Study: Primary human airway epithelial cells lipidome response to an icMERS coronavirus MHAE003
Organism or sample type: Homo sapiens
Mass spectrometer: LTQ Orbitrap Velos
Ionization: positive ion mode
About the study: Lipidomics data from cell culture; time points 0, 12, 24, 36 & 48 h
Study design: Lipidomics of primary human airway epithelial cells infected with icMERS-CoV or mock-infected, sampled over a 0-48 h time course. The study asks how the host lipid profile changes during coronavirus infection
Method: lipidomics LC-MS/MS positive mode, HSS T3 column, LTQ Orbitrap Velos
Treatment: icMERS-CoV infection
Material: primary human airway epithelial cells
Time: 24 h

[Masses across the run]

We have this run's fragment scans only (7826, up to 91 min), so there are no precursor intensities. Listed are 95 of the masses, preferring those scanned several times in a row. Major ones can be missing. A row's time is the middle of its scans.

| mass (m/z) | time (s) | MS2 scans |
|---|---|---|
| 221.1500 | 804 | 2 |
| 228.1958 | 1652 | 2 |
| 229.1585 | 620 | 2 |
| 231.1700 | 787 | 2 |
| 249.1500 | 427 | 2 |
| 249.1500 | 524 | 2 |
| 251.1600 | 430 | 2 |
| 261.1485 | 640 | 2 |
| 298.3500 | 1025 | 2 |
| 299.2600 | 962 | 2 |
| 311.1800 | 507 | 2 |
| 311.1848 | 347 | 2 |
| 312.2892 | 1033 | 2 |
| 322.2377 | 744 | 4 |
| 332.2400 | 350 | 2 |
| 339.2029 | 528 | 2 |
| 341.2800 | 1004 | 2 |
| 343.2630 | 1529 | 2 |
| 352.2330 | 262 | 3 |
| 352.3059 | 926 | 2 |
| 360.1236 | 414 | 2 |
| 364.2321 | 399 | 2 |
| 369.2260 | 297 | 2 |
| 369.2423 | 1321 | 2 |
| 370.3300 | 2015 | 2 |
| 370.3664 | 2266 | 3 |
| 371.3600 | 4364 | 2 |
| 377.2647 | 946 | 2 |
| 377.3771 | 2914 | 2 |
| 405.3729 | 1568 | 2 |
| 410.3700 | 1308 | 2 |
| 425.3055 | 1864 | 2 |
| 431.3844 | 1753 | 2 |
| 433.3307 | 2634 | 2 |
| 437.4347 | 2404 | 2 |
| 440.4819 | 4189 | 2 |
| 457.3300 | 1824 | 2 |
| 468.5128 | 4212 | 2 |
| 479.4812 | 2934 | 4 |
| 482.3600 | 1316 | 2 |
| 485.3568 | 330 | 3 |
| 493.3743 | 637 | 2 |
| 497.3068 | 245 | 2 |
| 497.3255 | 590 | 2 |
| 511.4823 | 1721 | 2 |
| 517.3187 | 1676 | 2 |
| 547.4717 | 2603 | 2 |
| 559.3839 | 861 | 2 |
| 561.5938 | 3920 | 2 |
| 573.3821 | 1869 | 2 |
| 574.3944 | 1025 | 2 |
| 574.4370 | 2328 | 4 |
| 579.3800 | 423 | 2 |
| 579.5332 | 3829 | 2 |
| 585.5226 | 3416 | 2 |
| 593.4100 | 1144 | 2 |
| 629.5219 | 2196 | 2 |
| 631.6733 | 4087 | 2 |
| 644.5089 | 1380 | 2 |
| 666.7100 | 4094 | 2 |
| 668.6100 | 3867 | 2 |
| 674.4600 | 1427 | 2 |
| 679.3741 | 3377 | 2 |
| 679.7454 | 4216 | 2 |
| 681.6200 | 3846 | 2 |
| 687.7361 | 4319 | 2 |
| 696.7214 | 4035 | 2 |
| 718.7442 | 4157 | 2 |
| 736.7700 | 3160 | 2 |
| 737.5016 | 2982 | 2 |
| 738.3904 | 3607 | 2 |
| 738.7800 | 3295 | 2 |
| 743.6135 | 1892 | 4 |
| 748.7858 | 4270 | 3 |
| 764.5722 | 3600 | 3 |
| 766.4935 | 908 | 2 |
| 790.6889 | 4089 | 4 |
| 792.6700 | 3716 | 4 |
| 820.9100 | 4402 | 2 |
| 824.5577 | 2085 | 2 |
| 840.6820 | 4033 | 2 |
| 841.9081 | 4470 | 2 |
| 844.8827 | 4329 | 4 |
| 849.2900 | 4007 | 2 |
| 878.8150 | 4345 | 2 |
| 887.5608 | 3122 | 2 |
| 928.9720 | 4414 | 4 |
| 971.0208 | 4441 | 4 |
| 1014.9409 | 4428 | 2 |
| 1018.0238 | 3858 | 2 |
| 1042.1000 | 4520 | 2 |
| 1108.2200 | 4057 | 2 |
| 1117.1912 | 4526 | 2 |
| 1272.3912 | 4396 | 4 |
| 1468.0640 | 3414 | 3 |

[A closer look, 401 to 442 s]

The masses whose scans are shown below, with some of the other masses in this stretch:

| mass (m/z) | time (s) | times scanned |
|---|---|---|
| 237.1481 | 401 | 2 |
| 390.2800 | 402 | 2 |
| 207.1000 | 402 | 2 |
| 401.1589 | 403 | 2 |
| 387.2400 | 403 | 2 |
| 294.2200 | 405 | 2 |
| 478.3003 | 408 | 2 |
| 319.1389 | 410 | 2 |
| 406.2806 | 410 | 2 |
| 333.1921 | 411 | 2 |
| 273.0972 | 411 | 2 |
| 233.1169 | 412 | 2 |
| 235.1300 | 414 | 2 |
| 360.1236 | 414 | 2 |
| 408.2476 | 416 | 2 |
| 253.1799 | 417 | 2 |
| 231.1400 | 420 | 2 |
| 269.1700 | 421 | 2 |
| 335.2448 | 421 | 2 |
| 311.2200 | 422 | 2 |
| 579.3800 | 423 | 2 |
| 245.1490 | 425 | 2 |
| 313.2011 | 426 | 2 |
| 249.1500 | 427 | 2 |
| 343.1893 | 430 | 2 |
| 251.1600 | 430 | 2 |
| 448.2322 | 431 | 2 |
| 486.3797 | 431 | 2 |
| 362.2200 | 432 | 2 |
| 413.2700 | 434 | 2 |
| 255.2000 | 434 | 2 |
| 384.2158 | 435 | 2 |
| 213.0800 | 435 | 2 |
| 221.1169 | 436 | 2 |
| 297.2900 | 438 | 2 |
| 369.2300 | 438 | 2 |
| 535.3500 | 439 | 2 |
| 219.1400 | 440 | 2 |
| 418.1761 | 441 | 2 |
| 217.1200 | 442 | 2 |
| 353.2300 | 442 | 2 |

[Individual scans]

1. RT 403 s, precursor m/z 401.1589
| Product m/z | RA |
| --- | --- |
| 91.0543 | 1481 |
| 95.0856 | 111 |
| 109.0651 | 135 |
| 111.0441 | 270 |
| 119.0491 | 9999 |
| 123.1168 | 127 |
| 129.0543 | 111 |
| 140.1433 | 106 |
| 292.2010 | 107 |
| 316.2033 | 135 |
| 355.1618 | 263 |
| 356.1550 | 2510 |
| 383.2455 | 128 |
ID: C22H25O7+; most likely C22H24O7 as [M+H]+. No structure assigned. Estimated probability 0.80. Class: Benzene and substituted derivatives.
Ranked candidates for C22H24O7 [M+H]+:
  Cc1ccc(C(=O)OCC2OC(O)C(C)(O)C2OC(=O)c2ccc(C)cc2)cc1 48%
  COC(=O)CC(OC(=O)c1ccccc1C)C(O)COC(=O)c1ccccc1C 5%
  not listed 47%

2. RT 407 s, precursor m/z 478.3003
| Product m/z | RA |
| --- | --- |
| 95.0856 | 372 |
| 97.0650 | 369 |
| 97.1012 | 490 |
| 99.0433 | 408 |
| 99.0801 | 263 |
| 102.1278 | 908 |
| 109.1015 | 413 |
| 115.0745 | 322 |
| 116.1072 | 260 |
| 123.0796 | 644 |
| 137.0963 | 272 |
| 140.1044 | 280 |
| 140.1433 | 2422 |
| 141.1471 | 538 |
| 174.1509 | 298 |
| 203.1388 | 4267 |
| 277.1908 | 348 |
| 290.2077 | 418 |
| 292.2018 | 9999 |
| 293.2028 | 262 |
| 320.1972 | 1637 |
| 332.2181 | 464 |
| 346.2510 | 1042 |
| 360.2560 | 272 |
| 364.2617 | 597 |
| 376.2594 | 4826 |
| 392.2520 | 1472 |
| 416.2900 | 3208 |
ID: By mass alone: 140.1433 C9H18N+, 102.1278 C6H16N+.

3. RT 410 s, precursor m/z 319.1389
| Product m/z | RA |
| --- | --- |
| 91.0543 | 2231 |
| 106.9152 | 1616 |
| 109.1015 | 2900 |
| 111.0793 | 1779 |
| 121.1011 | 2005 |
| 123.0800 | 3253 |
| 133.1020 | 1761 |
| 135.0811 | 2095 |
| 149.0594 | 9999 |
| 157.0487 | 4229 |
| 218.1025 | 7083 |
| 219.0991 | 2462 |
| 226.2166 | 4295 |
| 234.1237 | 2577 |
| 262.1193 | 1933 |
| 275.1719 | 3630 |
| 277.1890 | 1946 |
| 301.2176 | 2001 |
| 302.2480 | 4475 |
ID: Tentative composition C14H23O8+. A better scan would help confirm this.

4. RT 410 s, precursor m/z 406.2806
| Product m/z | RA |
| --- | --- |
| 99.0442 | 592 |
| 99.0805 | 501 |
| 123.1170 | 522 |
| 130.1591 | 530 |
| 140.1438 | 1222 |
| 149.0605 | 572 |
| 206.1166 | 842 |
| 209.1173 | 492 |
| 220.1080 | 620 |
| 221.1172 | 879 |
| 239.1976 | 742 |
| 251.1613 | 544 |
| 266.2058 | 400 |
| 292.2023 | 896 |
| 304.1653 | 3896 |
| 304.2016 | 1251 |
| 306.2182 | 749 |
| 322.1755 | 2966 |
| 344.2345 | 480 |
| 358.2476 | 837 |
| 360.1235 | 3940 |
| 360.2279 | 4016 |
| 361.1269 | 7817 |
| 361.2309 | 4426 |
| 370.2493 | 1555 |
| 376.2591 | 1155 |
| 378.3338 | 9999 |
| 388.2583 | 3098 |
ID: By mass alone: 140.1438 C9H18N+, 130.1591 C8H20N+, 123.1170 C9H15+.

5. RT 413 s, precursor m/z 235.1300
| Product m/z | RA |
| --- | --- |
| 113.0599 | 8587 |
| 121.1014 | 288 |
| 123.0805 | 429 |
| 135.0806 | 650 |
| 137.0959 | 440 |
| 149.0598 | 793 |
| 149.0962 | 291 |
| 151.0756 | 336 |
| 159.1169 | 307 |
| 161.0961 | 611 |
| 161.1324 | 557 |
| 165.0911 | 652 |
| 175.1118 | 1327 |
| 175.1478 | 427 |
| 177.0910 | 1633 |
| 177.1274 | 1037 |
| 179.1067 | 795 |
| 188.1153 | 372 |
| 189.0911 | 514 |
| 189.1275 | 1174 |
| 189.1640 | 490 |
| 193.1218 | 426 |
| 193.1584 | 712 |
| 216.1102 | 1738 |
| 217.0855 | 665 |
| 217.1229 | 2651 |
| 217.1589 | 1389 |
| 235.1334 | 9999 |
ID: Tentative composition C14H19O3+. Estimated probability 0.84.

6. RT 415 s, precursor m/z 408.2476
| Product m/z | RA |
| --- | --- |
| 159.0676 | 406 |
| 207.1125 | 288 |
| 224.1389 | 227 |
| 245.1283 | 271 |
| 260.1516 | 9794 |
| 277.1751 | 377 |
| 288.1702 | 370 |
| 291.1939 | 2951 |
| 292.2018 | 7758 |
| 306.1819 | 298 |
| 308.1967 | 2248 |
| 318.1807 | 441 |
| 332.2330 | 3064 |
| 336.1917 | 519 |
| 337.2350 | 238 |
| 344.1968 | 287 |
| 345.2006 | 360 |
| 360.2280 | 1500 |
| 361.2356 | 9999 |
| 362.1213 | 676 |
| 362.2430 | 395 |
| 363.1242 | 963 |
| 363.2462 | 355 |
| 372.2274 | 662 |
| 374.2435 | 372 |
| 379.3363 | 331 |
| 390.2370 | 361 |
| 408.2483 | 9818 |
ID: Ranked ion formulas (unconfirmed): C21H34N3O5+, score 0.60. Top candidate: [M+H]+ of C21H33N3O5.

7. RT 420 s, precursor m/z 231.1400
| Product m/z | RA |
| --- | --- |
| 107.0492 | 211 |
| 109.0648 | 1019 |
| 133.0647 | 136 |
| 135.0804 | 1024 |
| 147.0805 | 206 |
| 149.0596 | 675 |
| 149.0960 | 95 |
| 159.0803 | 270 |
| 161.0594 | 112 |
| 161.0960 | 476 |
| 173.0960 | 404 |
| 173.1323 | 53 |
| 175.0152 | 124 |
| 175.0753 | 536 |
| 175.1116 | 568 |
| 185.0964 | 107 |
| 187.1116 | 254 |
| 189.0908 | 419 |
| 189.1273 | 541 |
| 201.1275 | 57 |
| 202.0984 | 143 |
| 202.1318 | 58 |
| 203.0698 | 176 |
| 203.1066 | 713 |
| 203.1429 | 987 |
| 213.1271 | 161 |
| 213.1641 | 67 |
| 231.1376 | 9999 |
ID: C15H19O2+; most likely C15H18O2 as [M+H]+. No structure assigned. Estimated probability 0.74.

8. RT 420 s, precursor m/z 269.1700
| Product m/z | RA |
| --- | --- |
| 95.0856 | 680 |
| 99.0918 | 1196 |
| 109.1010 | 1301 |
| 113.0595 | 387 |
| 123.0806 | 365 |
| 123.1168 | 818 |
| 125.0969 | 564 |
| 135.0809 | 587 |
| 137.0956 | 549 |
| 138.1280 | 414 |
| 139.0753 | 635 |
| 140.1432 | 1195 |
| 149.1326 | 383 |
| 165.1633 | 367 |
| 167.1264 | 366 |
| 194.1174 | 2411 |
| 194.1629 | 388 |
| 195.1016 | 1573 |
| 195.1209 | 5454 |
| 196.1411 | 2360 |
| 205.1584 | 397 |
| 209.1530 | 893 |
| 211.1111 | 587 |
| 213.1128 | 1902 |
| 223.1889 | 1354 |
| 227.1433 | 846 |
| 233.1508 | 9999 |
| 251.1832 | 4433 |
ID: By mass alone: 140.1432 C9H18N+, 135.0809 C9H11O+, 123.1168 C9H15+, 99.0918 C5H11N2+, 95.0856 C7H11+.

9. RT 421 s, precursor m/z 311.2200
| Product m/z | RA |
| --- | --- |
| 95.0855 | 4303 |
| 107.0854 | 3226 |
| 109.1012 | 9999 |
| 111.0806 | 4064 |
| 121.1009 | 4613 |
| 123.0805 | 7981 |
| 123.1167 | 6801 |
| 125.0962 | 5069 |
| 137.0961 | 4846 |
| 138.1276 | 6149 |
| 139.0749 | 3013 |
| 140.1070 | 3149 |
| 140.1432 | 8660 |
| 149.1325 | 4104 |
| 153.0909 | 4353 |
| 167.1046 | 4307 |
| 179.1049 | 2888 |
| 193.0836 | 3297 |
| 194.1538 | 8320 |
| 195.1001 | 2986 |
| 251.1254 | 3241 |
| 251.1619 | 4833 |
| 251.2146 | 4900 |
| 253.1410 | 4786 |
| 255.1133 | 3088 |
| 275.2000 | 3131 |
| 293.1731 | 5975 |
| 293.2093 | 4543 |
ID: Neutral losses: H2O to 293.2093, 2 H2O to 275.2000. Tentative composition C18H31O4+. A better scan would help confirm this. Estimated probability 0.82.

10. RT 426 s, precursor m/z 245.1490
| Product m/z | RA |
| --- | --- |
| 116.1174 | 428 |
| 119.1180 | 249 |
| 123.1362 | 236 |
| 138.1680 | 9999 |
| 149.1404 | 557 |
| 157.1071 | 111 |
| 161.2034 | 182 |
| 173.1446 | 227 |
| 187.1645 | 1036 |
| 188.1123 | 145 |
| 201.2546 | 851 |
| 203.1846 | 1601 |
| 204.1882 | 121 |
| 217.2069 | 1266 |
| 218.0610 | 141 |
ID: Tentative composition C11H21N2O4+. A better scan would help confirm this. Much of the strong signal is not assigned to this ion.

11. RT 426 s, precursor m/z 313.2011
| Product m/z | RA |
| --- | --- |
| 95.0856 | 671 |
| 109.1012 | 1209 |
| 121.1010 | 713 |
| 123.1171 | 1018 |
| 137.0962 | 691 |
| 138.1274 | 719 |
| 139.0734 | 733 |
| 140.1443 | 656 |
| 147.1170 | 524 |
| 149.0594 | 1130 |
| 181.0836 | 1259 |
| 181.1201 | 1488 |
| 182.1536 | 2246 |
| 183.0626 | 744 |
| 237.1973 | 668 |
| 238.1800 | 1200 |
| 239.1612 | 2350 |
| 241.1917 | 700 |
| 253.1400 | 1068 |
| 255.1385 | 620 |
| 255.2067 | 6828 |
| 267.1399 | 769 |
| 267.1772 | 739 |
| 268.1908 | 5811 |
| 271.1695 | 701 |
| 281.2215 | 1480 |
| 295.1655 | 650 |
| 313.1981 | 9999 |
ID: Tentative composition C17H29O5+. A better scan would help confirm this.

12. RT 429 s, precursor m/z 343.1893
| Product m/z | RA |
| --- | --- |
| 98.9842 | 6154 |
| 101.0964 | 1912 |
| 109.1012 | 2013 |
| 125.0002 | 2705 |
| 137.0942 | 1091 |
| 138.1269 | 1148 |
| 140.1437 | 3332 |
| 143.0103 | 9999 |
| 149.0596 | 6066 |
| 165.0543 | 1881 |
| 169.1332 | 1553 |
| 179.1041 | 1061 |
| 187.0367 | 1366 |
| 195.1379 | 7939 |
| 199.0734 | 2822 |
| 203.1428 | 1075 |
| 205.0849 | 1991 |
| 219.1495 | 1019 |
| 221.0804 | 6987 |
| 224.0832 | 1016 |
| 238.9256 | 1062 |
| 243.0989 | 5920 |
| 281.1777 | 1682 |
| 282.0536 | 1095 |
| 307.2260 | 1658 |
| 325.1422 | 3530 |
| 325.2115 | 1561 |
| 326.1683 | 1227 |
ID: C14H32O7P+; most likely C14H31O7P as [M+H]+. No structure assigned. Estimated probability 0.71.
Ranked candidates for C14H31O7P [M+H]+:
  bis(2-butoxyethyl) 2-hydroxyethyl phosphate, CCCCOCCOP(=O)(OCCO)OCCOCCCC 6%
  1-butoxyethyl bis(1-ethoxyethyl) phosphate, CCCCOC(C)OP(=O)(OC(C)OCC)OC(C)OCC 4%
  not listed 90%

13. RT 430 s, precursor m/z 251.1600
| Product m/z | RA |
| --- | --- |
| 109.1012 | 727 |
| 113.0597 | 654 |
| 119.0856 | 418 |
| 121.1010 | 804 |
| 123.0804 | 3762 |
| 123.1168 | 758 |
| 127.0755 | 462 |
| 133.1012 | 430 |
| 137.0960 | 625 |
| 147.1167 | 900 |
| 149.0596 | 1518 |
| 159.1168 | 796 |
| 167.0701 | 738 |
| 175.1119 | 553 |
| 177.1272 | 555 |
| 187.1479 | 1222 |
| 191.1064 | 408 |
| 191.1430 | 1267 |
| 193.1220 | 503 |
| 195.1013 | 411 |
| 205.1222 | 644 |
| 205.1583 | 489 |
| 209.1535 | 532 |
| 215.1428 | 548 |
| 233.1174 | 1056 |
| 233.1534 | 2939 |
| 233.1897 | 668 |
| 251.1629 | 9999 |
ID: By mass alone: 123.1168 C9H15+, 109.1012 C8H13+.

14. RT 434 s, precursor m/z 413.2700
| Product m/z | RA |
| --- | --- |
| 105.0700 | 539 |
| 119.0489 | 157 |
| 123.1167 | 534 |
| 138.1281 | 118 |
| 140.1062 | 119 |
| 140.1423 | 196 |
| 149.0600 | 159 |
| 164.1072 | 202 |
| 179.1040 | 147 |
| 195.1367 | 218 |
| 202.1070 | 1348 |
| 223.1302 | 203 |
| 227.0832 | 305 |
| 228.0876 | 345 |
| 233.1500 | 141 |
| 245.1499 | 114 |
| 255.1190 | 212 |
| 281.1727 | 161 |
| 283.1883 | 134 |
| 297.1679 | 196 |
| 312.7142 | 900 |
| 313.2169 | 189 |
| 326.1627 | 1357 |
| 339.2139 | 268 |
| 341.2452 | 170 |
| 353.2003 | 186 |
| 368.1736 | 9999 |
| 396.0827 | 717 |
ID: By mass alone: 123.1167 C9H15+, 105.0700 C8H9+.

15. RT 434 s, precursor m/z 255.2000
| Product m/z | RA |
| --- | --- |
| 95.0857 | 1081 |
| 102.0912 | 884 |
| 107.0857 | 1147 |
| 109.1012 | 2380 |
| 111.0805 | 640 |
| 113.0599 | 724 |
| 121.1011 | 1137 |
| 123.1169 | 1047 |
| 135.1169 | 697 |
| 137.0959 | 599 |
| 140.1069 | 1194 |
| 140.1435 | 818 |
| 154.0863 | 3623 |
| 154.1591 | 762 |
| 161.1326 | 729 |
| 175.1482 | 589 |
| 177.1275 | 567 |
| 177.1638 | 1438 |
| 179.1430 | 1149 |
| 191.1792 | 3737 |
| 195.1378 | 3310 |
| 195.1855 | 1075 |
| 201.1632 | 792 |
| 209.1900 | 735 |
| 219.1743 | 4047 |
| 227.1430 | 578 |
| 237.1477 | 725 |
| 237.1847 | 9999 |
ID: No annotation.

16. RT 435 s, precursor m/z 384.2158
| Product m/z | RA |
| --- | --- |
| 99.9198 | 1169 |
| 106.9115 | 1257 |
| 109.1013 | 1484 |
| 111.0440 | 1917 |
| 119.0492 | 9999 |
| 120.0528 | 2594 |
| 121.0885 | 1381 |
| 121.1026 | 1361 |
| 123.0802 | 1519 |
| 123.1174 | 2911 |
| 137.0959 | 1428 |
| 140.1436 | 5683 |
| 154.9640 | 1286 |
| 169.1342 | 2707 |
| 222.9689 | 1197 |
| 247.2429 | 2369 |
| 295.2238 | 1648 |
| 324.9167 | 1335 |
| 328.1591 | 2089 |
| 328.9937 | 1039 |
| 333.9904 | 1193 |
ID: Tentative composition C23H30NO4+. Estimated probability 0.80.

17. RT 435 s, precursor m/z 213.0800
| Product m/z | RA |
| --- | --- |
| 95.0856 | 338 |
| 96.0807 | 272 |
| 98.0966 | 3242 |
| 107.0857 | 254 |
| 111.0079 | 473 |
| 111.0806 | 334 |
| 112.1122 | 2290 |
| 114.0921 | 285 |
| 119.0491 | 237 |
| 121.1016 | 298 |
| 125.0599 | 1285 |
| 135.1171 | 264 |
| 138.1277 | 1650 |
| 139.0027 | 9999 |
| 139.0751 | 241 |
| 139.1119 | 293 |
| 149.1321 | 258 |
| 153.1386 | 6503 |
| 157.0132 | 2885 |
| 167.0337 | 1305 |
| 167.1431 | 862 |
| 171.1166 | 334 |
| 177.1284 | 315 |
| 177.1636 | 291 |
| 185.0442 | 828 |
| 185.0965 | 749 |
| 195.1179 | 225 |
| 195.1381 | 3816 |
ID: By mass alone: 112.1122 C7H14N+, 98.0966 C6H12N+.

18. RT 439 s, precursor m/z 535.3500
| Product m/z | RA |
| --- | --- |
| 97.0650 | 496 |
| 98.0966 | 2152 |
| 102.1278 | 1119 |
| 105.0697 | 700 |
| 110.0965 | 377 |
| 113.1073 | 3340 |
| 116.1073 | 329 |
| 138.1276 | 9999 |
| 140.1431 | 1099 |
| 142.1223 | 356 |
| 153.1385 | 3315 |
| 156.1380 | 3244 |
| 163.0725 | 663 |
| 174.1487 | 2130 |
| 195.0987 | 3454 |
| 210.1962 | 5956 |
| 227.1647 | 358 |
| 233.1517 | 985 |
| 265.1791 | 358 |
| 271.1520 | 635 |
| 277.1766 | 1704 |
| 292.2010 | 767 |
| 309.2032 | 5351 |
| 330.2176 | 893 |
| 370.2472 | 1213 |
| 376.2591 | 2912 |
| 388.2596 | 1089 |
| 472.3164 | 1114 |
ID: By mass alone: 153.1385 C9H17N2+, 138.1276 C9H16N+, 113.1073 C6H13N2+, 102.1278 C6H16N+, 98.0966 C6H12N+.

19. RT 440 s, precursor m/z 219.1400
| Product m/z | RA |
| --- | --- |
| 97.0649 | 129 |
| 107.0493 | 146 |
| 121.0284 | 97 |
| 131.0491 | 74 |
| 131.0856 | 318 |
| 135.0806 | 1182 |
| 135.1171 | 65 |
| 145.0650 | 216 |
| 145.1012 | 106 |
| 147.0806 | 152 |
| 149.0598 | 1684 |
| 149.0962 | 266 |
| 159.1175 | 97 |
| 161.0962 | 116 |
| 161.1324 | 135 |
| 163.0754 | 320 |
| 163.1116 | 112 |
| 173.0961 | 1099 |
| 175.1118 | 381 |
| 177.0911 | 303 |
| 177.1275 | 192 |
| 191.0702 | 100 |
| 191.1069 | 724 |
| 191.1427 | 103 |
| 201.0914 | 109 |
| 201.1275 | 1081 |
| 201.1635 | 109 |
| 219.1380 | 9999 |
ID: C14H19O2+; most likely C14H18O2 as [M+H]+. No structure assigned. Estimated probability 0.76.

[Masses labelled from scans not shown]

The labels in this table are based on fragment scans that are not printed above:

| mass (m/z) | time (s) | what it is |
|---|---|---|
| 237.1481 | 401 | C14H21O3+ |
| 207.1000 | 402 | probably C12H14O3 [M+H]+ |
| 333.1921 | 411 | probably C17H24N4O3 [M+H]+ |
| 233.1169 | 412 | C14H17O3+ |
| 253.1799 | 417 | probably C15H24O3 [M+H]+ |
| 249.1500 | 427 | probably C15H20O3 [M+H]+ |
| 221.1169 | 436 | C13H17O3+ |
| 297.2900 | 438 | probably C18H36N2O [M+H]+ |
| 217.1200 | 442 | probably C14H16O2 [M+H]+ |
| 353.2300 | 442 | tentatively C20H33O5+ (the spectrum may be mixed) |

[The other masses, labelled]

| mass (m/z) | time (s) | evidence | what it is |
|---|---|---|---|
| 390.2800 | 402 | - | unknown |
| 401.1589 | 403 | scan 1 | probably C22H24O7 [M+H]+ |
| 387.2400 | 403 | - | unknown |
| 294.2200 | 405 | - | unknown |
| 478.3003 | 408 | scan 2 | unknown |
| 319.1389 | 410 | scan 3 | tentatively C14H23O8+ |
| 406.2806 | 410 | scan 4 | unknown |
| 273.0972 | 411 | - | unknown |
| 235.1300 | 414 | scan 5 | tentatively C14H19O3+ |
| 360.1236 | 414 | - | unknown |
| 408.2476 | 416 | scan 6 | unknown |
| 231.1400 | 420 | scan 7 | probably C15H18O2 [M+H]+ |
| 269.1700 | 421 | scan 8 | unknown |
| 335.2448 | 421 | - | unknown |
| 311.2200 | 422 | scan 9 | tentatively C18H31O4+ |
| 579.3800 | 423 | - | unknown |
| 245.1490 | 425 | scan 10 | tentatively C11H21N2O4+ (the spectrum may be mixed) |
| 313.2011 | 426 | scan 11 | tentatively C17H29O5+ |
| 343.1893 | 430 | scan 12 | probably C14H31O7P [M+H]+ |
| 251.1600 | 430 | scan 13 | unknown |
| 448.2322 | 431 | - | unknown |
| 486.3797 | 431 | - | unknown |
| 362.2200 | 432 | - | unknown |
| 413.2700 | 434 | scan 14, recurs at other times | unknown (perhaps background, or a peak's tail) |
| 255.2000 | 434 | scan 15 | unknown |
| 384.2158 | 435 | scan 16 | tentatively C23H30NO4+ |
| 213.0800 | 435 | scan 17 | unknown |
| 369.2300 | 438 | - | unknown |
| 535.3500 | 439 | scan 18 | unknown |
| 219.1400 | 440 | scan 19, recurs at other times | probably C14H18O2 [M+H]+ (perhaps background, or a peak's tail) |
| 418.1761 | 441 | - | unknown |